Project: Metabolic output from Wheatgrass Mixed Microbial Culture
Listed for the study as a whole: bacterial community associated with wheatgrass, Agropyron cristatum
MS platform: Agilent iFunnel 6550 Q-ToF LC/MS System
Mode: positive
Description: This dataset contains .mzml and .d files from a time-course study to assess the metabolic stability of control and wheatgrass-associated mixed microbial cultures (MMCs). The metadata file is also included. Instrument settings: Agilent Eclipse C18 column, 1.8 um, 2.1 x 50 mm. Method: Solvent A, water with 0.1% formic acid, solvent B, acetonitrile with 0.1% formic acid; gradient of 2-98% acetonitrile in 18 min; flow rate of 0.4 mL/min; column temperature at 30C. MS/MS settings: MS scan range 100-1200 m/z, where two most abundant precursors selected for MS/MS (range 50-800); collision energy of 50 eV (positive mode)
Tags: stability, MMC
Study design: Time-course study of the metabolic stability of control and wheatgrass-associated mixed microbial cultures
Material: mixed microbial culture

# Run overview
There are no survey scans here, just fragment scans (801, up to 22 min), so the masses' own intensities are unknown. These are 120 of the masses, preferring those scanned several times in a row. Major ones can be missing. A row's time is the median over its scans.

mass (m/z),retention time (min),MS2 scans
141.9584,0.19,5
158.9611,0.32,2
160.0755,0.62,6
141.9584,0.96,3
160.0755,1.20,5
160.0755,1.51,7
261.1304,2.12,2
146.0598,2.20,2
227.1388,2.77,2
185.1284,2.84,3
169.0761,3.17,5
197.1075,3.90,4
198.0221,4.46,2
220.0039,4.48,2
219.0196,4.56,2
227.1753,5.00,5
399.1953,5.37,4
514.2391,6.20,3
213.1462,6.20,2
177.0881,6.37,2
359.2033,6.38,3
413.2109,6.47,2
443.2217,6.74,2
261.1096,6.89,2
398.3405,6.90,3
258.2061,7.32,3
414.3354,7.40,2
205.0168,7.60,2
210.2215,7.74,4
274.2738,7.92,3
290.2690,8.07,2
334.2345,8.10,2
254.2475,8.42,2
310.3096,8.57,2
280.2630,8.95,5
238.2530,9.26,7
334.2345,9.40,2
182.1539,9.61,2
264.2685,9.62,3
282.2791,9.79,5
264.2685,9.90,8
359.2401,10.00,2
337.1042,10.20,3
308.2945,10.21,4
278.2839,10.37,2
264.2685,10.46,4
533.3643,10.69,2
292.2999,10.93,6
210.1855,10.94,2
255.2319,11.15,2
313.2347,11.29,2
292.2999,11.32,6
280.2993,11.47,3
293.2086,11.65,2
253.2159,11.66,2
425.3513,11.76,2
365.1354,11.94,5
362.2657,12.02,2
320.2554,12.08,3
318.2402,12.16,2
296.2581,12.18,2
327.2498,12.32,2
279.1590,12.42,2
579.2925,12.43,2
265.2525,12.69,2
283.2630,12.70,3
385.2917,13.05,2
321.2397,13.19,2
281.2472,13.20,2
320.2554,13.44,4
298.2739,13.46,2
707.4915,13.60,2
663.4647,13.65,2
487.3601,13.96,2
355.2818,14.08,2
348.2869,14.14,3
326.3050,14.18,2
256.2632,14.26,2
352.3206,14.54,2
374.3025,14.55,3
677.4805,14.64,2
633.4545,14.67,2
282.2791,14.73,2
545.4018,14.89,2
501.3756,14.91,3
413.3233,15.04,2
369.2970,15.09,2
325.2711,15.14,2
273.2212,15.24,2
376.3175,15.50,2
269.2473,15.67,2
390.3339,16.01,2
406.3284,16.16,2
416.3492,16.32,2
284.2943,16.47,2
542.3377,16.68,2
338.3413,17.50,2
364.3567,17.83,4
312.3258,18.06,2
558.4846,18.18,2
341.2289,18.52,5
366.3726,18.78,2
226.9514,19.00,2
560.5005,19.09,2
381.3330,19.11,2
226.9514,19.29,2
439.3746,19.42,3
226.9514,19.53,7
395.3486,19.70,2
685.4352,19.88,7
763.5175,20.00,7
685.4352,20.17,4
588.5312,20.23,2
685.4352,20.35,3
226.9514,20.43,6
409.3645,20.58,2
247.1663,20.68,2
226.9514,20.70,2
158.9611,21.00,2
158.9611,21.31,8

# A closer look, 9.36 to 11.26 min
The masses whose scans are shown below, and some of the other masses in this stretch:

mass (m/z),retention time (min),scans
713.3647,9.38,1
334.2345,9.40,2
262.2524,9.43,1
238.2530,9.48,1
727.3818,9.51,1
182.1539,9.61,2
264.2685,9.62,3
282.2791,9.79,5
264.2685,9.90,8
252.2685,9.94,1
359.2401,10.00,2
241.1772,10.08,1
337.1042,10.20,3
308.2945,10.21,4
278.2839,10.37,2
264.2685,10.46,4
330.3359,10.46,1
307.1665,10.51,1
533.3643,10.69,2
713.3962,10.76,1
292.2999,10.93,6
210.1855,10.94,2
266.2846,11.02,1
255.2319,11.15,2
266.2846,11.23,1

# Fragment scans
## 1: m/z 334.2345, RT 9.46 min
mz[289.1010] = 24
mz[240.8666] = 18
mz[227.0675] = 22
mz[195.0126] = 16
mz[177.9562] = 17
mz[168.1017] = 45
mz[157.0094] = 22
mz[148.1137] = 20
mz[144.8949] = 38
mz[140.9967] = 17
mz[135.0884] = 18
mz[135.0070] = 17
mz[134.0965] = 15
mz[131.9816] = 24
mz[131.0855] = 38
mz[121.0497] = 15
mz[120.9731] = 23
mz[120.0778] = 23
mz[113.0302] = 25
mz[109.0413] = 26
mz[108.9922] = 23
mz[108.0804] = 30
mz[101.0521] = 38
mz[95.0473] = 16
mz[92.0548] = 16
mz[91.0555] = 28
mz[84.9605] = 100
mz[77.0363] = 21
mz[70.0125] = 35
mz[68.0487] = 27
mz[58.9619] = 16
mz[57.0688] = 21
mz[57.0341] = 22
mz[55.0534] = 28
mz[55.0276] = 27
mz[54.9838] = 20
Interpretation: By mass alone: 134.0965 C9H12N+, 131.0855 C10H11+, 108.0804 C7H10N+, 68.0487 C4H6N+, 57.0341 C3H5O+, 55.0534 C4H7+. Formula: undetermined. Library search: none.

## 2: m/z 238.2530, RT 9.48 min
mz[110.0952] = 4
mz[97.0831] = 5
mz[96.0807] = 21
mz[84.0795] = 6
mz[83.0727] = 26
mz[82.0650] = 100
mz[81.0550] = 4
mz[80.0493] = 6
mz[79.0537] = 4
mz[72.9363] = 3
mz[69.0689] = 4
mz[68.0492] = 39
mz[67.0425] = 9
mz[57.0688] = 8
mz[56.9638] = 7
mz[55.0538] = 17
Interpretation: [M+H]+ of C16H31N; a weak lead is 5-methyl-4-undecyl-3,4-dihydro-2H-pyrrole, CCCCCCCCCCCC1CCN=C1C or something close to it.
Annotated peaks:
- 96.0807: C6H10N+
- 82.0650: C5H8N+
- 68.0492: C4H6N+
- 57.0688: C4H9+
- 55.0538: C4H7+

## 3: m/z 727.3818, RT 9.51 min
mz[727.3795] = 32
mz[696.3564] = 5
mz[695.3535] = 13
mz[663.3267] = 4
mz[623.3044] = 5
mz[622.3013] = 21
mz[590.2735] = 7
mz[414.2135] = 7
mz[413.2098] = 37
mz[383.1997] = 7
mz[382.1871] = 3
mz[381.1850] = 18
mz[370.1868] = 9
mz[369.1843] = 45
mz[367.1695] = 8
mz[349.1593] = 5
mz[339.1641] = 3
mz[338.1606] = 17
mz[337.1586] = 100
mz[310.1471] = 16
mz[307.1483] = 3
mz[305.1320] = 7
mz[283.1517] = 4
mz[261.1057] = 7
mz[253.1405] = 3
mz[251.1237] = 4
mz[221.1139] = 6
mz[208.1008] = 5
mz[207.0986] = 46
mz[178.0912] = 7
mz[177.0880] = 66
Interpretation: Best ion formula, uncertain: C27H52N12NaO10+.
Possible structures for C27H52N12O10 [M+Na]+ (probability):
- COCN(COC)c1nc(N(COC)COC)nc(N(COC)CN(COC)c2nc(N(COC)COC)nc(N(COC)COC)n2)n1, p=0.46
- not listed, p=0.54
Annotated peaks:
- 727.3795: C27H52N12NaO10+ precursor
- 695.3535: C26H48N12NaO9+ (CH4O lost)
- 622.3013: C23H41N11NaO8+

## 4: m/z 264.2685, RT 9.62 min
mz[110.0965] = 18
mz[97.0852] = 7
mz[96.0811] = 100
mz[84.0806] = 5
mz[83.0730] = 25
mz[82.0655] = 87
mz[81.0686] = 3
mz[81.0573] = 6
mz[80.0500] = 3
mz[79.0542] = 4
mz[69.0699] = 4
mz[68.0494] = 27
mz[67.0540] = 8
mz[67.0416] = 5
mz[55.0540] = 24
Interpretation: Likely formula C18H33N ([M+H]+, ion C18H34N+).
Annotated peaks:
- 110.0965: C7H12N+
- 96.0811: C6H10N+
- 84.0806: C5H10N+
- 82.0655: C5H8N+
- 68.0494: C4H6N+
- 67.0540: C5H7+
- 55.0540: C4H7+

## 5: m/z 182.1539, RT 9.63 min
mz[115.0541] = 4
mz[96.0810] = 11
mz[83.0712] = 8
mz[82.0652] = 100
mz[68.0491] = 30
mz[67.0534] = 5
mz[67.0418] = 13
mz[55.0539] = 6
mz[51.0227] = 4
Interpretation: Likely formula C11H19NO ([M+H]+, ion C11H20NO+).
Annotated peaks:
- 96.0810: C6H10N+ (C5H10O lost)
- 82.0652: C5H8N+
- 68.0491: C4H6N+
- 67.0534: C5H7+
- 55.0539: C4H7+

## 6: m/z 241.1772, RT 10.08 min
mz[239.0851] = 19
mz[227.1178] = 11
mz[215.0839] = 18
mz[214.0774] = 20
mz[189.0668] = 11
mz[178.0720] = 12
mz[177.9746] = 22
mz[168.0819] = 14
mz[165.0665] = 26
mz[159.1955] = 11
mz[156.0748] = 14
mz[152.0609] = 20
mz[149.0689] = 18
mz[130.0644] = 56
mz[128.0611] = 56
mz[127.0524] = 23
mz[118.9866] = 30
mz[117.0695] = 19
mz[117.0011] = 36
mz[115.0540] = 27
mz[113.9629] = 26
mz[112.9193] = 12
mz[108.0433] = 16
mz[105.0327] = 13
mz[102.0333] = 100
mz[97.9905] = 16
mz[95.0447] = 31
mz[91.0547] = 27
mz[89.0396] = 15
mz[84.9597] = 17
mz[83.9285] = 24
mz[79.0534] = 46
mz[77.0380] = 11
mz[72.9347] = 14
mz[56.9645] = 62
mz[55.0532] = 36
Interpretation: By mass alone: 79.0534 C6H7+. Formula: undetermined. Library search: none.

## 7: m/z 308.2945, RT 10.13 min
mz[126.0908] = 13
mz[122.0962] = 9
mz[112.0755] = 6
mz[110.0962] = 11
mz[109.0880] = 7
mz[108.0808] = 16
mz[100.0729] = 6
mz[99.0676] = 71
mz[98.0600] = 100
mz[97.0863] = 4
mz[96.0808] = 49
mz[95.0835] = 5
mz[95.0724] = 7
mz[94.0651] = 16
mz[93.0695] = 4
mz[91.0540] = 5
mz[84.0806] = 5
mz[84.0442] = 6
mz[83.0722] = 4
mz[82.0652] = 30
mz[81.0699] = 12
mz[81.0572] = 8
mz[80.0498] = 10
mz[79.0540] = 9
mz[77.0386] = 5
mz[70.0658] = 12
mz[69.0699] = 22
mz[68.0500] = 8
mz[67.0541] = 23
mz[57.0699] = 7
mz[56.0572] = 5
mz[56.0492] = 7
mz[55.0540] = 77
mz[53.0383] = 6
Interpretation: Likely formula C20H37NO ([M+H]+, ion C20H38NO+).
Annotated peaks:
- 126.0908: C7H12NO+
- 122.0962: C8H12N+
- 112.0755: C6H10NO+
- 110.0962: C7H12N+
- 108.0808: C7H10N+
- 98.0600: C5H8NO+
- 96.0808: C6H10N+
- 94.0651: C6H8N+
- 93.0695: C7H9+
- 91.0540: C7H7+
- 84.0806: C5H10N+
- 84.0442: C4H6NO+
- 82.0652: C5H8N+
- 81.0699: C6H9+
- 80.0498: C5H6N+
- 79.0540: C6H7+
- 77.0386: C6H5+
- 70.0658: C4H8N+
- 69.0699: C5H9+
- 68.0500: C4H6N+
- 67.0541: C5H7+
- 57.0699: C4H9+
- 56.0492: C3H6N+
- 55.0540: C4H7+
- 53.0383: C4H5+

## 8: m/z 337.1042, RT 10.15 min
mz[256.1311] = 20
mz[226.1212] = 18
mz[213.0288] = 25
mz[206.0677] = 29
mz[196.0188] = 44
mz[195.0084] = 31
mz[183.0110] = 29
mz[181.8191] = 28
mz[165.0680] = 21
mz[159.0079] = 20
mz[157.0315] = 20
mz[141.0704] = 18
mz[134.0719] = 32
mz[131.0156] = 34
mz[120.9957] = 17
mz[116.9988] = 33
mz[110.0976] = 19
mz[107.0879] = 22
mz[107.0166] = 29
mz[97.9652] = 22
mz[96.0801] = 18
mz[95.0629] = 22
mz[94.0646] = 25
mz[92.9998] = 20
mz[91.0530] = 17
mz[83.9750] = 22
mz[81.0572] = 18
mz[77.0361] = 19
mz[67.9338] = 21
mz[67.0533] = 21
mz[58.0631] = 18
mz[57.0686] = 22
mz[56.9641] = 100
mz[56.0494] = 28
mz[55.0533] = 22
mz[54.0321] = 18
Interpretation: By mass alone: 96.0801 C6H10N+, 94.0646 C6H8N+, 56.0494 C3H6N+. Formula: undetermined. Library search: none.

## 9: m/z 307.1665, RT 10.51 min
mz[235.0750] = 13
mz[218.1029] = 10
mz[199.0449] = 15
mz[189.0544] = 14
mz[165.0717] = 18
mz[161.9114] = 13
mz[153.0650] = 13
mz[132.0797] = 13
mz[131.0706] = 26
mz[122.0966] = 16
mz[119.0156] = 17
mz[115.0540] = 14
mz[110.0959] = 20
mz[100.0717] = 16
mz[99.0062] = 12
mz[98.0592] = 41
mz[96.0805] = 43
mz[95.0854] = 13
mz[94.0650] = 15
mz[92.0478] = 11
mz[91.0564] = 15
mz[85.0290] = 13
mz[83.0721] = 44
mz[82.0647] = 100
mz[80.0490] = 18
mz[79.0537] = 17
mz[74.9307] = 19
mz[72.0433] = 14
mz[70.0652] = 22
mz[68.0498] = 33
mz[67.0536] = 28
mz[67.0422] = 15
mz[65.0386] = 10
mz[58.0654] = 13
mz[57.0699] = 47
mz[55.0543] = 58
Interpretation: By mass alone: 132.0797 C9H10N+, 131.0706 C6H11O3+, 122.0966 C8H12N+, 115.0540 C9H7+, 110.0959 C7H12N+, 96.0805 C6H10N+, 95.0854 C7H11+, 94.0650 C6H8N+, 82.0647 C5H8N+, 80.0490 C5H6N+, 79.0537 C6H7+, 70.0652 C4H8N+, 68.0498 C4H6N+, 67.0536 C5H7+, 65.0386 C5H5+, 58.0654 C3H8N+, 57.0699 C4H9+, 55.0543 C4H7+. Formula: undetermined. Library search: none.

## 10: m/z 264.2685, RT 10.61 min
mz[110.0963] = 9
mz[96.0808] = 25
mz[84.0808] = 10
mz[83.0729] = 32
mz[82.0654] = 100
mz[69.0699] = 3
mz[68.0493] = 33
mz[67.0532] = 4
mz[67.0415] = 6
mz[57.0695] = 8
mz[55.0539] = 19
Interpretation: Likely formula C18H33N ([M+H]+, ion C18H34N+).
Annotated peaks:
- 110.0963: C7H12N+
- 96.0808: C6H10N+
- 84.0808: C5H10N+
- 82.0654: C5H8N+
- 68.0493: C4H6N+
- 57.0695: C4H9+
- 55.0539: C4H7+

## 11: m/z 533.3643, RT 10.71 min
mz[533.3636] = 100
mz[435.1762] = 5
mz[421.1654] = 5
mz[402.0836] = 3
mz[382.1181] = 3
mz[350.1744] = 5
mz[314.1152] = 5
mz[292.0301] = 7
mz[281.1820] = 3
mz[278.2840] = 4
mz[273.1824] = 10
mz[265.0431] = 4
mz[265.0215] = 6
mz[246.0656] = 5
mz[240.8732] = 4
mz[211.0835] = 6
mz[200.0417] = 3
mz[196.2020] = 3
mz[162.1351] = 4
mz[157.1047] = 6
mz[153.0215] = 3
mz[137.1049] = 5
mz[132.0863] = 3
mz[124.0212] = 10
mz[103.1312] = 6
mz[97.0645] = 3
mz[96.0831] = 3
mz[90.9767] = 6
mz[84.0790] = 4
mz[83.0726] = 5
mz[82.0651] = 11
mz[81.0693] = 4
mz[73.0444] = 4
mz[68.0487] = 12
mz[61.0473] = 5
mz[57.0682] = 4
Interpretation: By mass alone: 97.0645 C6H9O+, 82.0651 C5H8N+, 81.0693 C6H9+, 68.0487 C4H6N+. Formula: undetermined. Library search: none.

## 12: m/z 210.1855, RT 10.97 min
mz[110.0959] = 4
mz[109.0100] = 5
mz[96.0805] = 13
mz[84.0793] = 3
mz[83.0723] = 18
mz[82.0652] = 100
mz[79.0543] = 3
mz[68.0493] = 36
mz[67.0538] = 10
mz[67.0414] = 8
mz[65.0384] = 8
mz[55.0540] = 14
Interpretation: Best ion formula, uncertain: C13H24NO+.
Annotated peaks:
- 96.0805: C6H10N+
- 82.0652: C5H8N+
- 68.0493: C4H6N+
- 67.0538: C5H7+
- 65.0384: C5H5+
- 55.0540: C4H7+

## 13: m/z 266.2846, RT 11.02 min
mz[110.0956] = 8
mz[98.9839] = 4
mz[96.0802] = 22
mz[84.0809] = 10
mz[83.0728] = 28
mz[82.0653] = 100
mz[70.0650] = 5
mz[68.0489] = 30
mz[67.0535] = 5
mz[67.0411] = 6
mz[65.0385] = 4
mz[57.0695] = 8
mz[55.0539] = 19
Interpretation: [M+H]+ of C18H35N; a weak lead is 5-methyl-4-tridecyl-3,4-dihydro-2H-pyrrole, CCCCCCCCCCCCCC1CCN=C1C or something close to it.
Annotated peaks:
- 110.0956: C7H12N+
- 96.0802: C6H10N+
- 84.0809: C5H10N+
- 82.0653: C5H8N+
- 70.0650: C4H8N+
- 68.0489: C4H6N+
- 67.0535: C5H7+
- 65.0385: C5H5+
- 57.0695: C4H9+
- 55.0539: C4H7+

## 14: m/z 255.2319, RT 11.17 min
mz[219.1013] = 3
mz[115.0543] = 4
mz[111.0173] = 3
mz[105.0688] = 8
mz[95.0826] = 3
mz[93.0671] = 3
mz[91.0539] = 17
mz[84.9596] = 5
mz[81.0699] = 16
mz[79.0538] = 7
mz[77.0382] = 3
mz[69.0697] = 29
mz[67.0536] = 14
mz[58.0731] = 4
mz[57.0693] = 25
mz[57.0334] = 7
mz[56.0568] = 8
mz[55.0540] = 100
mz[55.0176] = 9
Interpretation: Likely formula C16H30O2 ([M+H]+, ion C16H31O2+).
Annotated peaks:
- 105.0688: C8H9+
- 91.0539: C7H7+
- 81.0699: C6H9+
- 79.0538: C6H7+
- 69.0697: C5H9+
- 67.0536: C5H7+
- 57.0693: C4H9+
- 57.0334: C3H5O+
- 55.0540: C4H7+
- 55.0176: C3H3O+

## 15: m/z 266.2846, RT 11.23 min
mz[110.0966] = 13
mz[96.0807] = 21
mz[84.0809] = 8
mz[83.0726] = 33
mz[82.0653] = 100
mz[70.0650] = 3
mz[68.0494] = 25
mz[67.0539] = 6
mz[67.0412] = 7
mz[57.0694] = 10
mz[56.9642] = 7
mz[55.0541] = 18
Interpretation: [M+H]+ of C18H35N; a weak lead is 5-methyl-4-tridecyl-3,4-dihydro-2H-pyrrole, CCCCCCCCCCCCCC1CCN=C1C or something close to it.
Annotated peaks:
- 110.0966: C7H12N+
- 96.0807: C6H10N+
- 84.0809: C5H10N+
- 82.0653: C5H8N+
- 68.0494: C4H6N+
- 67.0539: C5H7+
- 57.0694: C4H9+
- 55.0541: C4H7+

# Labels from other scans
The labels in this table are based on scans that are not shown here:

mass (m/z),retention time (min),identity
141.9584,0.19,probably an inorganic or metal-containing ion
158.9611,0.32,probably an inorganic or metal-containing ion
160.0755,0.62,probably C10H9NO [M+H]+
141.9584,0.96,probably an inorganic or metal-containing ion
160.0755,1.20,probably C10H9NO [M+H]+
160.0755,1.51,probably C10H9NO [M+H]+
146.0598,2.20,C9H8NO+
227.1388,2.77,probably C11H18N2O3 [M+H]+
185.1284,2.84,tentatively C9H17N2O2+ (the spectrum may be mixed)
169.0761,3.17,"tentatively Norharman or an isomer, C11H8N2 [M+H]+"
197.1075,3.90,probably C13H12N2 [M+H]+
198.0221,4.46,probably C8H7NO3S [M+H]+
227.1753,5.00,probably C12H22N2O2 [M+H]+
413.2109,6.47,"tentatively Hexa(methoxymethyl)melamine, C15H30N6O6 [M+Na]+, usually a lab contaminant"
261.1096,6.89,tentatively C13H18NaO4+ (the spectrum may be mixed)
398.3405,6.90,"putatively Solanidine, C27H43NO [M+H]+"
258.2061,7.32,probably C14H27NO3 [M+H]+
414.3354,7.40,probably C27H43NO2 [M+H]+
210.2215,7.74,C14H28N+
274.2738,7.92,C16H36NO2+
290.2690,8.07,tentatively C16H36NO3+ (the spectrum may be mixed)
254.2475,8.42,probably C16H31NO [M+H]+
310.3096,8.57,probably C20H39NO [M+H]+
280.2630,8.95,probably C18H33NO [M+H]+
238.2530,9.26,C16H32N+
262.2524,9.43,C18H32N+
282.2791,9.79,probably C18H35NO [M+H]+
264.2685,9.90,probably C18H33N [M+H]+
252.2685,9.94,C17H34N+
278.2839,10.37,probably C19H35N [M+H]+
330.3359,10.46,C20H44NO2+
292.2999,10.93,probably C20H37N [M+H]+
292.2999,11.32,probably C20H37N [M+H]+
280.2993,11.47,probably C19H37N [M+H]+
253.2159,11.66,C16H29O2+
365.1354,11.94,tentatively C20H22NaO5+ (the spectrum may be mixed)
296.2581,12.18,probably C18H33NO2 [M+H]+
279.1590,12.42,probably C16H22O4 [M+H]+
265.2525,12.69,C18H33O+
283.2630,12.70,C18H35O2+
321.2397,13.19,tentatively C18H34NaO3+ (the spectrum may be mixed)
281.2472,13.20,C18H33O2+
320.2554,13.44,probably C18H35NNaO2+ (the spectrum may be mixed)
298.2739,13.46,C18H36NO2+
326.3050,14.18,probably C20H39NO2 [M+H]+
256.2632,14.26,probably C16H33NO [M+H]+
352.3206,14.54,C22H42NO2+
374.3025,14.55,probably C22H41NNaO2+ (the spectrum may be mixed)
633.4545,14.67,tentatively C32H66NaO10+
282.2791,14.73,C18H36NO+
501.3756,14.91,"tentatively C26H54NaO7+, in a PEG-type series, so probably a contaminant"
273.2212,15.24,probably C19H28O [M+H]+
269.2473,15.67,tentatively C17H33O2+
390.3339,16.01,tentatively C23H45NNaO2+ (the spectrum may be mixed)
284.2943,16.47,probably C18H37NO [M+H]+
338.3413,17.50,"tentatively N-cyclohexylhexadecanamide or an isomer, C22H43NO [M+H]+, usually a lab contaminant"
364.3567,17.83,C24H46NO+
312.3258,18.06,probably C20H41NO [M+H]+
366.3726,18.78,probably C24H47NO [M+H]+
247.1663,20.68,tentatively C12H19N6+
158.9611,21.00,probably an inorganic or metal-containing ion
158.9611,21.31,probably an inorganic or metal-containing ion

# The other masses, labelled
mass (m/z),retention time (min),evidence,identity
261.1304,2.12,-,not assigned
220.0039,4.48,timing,probably [M+Na]+ of the molecule that gives 198.0221 (C8H7NO3S)
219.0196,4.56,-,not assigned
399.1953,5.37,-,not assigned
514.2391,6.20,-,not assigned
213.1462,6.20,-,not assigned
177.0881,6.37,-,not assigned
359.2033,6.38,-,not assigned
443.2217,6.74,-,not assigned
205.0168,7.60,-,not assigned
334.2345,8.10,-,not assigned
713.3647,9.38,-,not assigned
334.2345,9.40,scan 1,not assigned
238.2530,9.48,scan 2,"tentatively 5-methyl-4-undecyl-3,4-dihydro-2H-pyrrole or an isomer, C16H31N [M+H]+"
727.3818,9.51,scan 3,tentatively C27H52N12NaO10+
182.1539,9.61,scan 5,probably C11H19NO [M+H]+
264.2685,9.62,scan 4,probably C18H33N [M+H]+
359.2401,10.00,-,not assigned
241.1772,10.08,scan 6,not assigned
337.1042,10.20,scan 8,not assigned
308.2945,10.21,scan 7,probably C20H37NO [M+H]+
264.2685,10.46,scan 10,probably C18H33N [M+H]+
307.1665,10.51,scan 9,not assigned
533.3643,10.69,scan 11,not assigned
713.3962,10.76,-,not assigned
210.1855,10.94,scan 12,tentatively C13H24NO+
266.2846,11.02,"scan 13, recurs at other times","tentatively 5-methyl-4-tridecyl-3,4-dihydro-2H-pyrrole or an isomer, C18H35N [M+H]+ (perhaps background, or a peak's tail)"
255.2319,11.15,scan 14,probably C16H30O2 [M+H]+
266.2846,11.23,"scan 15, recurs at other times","tentatively 5-methyl-4-tridecyl-3,4-dihydro-2H-pyrrole or an isomer, C18H35N [M+H]+ (perhaps background, or a peak's tail)"
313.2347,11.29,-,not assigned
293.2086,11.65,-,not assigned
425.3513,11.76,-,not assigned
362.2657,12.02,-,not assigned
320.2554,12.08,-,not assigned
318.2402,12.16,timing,probably [M+Na]+ of the molecule that gives 296.2581 (C18H33NO2)
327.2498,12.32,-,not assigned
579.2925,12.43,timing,probably [2M+Na]+ of the molecule that gives 279.1590 (C16H22O4)
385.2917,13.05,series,"likely a PEG-type polymer or detergent, in a series 44.026 Da apart in neutral mass"
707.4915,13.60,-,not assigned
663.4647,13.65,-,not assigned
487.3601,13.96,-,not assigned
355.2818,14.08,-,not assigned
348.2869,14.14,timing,probably [M+Na]+ of the molecule that gives 326.3050 (C20H39NO2)
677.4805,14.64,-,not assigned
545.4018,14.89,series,"likely a PEG-type polymer or detergent, in a series 44.026 Da apart in neutral mass"
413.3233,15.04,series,"likely a PEG-type polymer or detergent, in a series 44.026 Da apart in neutral mass"
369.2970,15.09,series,"likely a PEG-type polymer or detergent, in a series 44.026 Da apart in neutral mass"
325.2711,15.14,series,"likely a PEG-type polymer or detergent, in a series 44.026 Da apart in neutral mass"
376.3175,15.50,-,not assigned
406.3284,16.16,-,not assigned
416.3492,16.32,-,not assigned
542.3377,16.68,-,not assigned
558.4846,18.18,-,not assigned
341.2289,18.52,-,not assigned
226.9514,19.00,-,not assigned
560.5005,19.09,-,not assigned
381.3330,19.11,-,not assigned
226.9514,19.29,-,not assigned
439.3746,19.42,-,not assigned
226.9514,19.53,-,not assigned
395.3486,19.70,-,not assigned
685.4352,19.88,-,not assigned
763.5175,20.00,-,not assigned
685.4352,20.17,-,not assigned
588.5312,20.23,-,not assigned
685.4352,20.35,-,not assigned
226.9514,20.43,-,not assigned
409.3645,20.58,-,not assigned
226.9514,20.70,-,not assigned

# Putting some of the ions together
- At 4.46 min, 2 masses probably come from one molecule, C8H7NO3S: 198.0221 [M+H]+ and 220.0039 [M+Na]+.
- At 12.18 min, 2 masses probably come from one molecule, C18H33NO2: 296.2581 [M+H]+ and 318.2402 [M+Na]+.
- At 12.42 min, 2 masses probably come from one molecule, C16H22O4: 279.1590 [M+H]+ and 579.2925 [2M+Na]+.
- At 14.18 min, 2 masses probably come from one molecule, C20H39NO2: 326.3050 [M+H]+ and 348.2869 [M+Na]+.